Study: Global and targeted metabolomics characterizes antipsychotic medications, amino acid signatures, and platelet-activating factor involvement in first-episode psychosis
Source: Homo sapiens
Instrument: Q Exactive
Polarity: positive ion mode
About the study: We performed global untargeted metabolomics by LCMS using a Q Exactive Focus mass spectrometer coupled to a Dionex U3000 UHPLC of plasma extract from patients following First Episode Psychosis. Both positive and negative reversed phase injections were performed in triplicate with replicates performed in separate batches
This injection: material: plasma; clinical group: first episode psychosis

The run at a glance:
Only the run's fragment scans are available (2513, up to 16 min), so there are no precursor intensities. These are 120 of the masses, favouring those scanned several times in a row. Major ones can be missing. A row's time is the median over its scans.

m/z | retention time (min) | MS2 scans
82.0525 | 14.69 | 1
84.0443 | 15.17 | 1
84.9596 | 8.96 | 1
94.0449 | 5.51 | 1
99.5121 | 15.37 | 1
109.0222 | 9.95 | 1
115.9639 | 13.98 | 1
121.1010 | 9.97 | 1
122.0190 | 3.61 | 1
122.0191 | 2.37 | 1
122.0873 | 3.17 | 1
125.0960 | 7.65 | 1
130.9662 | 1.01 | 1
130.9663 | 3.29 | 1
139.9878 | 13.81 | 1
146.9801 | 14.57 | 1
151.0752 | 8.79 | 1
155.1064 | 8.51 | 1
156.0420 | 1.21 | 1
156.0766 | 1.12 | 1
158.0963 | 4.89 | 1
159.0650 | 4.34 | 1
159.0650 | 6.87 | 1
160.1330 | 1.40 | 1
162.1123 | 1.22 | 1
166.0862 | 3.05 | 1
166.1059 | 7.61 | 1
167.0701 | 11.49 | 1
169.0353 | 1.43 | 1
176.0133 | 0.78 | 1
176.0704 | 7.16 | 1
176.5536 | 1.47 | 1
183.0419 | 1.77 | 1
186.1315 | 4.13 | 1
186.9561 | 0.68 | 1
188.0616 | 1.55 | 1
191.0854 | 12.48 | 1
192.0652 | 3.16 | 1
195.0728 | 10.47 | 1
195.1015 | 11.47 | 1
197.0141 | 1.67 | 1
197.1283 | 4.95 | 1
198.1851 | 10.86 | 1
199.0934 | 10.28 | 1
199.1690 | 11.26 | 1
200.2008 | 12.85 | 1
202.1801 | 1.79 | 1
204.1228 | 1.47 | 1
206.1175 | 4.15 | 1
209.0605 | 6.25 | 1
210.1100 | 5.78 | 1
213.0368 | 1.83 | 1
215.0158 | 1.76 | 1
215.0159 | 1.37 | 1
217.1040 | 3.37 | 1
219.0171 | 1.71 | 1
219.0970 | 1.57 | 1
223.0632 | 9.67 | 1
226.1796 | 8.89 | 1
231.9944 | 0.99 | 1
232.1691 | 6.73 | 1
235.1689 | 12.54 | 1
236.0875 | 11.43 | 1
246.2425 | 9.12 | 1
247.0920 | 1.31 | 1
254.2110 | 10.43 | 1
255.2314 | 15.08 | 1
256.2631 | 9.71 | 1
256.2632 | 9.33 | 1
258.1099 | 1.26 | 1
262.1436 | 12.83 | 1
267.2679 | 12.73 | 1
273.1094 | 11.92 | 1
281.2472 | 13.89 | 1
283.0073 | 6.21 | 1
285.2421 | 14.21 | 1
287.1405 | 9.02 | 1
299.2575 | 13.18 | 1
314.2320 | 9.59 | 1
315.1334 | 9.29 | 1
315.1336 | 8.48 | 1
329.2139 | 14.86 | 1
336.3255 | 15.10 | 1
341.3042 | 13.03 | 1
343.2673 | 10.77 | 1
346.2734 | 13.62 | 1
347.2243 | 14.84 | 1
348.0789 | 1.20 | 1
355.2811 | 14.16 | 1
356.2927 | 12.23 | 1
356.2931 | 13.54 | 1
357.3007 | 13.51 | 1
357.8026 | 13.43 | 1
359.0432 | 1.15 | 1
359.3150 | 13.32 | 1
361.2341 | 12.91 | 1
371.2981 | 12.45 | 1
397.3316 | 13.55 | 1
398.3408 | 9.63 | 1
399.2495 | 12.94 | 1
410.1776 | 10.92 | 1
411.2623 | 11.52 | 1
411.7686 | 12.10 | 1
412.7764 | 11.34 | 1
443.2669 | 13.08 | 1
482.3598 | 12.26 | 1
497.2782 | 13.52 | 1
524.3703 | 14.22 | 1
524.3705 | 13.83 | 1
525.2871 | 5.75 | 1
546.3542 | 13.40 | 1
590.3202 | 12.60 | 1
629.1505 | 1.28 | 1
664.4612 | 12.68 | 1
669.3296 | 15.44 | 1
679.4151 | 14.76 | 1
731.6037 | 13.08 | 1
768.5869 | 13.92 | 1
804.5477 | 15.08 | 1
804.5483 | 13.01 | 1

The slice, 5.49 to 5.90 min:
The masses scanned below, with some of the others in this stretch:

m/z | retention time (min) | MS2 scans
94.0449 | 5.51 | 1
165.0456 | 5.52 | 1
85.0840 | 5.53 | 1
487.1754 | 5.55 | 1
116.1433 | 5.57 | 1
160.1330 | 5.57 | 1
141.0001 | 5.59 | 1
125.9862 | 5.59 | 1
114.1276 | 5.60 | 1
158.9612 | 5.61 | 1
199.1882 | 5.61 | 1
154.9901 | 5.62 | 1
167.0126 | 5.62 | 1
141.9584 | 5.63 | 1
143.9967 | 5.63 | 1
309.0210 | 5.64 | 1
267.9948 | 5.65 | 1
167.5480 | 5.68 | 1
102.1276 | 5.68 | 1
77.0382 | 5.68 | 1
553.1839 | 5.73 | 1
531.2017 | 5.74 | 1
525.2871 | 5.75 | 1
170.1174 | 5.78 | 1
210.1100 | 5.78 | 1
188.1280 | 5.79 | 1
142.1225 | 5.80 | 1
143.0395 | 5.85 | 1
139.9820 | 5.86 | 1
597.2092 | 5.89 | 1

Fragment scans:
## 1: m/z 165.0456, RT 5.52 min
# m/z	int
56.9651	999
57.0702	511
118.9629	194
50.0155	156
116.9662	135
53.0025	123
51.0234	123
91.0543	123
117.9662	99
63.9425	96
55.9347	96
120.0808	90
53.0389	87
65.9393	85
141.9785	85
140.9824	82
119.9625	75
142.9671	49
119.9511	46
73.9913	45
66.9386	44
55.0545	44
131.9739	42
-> Low-mass fragments fit 91.0543 C7H7+, 53.0389 C4H5+, 51.0234 C4H3+.

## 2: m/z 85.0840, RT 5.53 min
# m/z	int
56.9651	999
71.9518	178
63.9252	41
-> The ion is C5H10N+. The selected precursor is its M+1 isotope peak.

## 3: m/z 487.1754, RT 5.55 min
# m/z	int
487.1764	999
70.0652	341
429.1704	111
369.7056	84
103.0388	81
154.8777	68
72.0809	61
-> Low-mass fragments fit 103.0388 C4H7O3+, 72.0809 C4H10N+, 70.0652 C4H8N+.

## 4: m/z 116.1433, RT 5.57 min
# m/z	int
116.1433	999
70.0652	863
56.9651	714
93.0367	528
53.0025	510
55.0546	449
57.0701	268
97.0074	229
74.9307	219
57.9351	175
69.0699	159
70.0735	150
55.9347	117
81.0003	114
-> Neutral losses: C3H9N to 57.0701. Low-mass fragments fit 57.0701 C4H9+.

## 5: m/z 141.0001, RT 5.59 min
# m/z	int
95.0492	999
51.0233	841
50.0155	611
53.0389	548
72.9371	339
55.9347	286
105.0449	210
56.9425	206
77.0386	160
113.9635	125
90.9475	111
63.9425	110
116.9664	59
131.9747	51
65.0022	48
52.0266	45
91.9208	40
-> The ion is C6H5O2S+. Much of the strong signal is not assigned to this ion.

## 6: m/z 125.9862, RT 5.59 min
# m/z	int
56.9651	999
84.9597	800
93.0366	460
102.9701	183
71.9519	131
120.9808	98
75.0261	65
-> Likely inorganic or metal-containing ion. Confidence 0.80.

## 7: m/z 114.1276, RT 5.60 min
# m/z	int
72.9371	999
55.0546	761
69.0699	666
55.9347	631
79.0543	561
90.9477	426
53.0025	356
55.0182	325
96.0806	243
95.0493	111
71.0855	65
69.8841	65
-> The ion is C7H16N+.

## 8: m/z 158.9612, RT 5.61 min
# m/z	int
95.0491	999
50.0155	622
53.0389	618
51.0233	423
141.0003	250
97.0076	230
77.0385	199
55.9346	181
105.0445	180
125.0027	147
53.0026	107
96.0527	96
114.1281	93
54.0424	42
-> Likely iron adduct ion: FeC3H5NO3+. A better scan would help confirm this. Confidence 0.95.

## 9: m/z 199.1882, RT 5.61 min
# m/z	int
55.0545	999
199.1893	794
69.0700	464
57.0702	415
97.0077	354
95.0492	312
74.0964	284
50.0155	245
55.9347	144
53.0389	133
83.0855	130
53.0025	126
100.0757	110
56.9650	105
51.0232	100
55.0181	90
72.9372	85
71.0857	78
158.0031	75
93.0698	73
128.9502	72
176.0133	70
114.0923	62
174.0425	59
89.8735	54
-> Low-mass fragments fit 74.0964 C4H12N+.

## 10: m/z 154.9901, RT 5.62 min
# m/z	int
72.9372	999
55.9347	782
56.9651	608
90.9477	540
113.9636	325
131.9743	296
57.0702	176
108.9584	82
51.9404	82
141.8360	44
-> Likely inorganic or metal-containing ion. Confidence 0.80.

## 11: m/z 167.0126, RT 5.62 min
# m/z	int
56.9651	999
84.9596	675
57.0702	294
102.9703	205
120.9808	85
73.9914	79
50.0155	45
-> Likely inorganic or metal-containing ion. Confidence 0.80.

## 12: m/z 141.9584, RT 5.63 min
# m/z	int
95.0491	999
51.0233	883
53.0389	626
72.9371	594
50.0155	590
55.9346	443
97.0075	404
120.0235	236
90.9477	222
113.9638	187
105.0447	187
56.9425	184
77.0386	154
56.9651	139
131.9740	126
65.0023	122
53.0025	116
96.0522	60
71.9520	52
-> Likely iron adduct ion: FeC3H4NO2+. Confidence 0.97.

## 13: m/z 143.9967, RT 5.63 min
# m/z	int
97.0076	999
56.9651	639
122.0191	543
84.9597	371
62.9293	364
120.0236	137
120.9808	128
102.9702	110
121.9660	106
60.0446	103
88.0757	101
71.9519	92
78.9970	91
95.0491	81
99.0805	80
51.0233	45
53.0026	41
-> Not annotated.

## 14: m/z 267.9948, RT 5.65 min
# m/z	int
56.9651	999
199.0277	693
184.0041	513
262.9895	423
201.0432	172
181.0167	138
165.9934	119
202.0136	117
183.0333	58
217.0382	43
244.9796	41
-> Likely calcium adduct ion: CaC9H10NO4S+. Confidence 0.78.

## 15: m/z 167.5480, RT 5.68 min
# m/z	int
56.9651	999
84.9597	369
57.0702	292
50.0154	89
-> Likely inorganic or metal-containing ion. Confidence 0.80.

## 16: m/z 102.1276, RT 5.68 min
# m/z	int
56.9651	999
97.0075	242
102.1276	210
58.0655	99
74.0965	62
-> The ion is C6H16N+. A better scan would help confirm this. Much of the strong signal is not assigned to this ion.

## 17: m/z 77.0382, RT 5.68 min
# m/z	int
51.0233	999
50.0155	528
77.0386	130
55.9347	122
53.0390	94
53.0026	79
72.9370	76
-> Tentative composition C6H5+. Confidence 0.67.
Peak assignments:
- 77.0386 precursor
- 51.0233 C4H3+
- 50.0155 C4H2+•

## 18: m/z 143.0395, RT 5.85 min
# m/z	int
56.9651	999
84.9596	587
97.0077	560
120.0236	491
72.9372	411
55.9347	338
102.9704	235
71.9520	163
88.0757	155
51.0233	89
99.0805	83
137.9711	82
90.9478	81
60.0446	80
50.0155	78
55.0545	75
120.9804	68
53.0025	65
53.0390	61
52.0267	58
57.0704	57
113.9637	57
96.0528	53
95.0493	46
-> Low-mass fragments fit 53.0390 C4H5+.

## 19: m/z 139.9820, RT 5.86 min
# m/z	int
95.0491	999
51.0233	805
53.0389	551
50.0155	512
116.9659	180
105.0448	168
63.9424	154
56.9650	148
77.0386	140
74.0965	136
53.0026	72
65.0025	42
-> No confident match or formula.

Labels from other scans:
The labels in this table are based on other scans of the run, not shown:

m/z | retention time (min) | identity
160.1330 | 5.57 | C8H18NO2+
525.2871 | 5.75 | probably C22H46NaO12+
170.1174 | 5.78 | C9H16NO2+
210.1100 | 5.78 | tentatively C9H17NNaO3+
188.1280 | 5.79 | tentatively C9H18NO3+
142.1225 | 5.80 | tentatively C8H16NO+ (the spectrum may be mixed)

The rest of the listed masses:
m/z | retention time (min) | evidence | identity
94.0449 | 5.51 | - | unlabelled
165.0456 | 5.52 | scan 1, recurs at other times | unlabelled (perhaps background, or a peak's tail)
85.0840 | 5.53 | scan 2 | perhaps an isotope peak of C5H10N+
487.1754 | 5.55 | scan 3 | unlabelled
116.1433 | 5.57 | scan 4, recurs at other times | unlabelled (perhaps background, or a peak's tail)
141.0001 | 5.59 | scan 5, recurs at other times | probably C6H5O2S+ (the spectrum may be mixed) (perhaps background, or a peak's tail)
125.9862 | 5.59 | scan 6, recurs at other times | probably an inorganic or metal-containing ion (perhaps background, or a peak's tail)
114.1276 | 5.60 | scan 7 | probably C7H16N+
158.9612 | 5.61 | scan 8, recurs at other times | probably an iron adduct ion (perhaps background, or a peak's tail)
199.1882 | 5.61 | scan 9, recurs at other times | unlabelled (perhaps background, or a peak's tail)
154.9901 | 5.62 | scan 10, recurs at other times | probably an inorganic or metal-containing ion (perhaps background, or a peak's tail)
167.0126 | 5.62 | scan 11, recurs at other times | probably an inorganic or metal-containing ion (perhaps background, or a peak's tail)
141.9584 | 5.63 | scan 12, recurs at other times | probably an iron adduct ion (perhaps background, or a peak's tail)
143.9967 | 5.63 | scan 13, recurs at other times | unlabelled (perhaps background, or a peak's tail)
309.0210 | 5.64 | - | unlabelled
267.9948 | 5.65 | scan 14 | probably a calcium adduct ion
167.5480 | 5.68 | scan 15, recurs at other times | probably an inorganic or metal-containing ion (perhaps background, or a peak's tail)
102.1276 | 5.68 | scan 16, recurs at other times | probably C6H16N+ (the spectrum may be mixed) (perhaps background, or a peak's tail)
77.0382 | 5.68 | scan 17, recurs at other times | tentatively C6H5+ (perhaps background, or a peak's tail)
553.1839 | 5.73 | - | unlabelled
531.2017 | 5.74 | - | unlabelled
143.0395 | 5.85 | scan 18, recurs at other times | unlabelled (perhaps background, or a peak's tail)
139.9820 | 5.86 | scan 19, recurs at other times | unlabelled (perhaps background, or a peak's tail)
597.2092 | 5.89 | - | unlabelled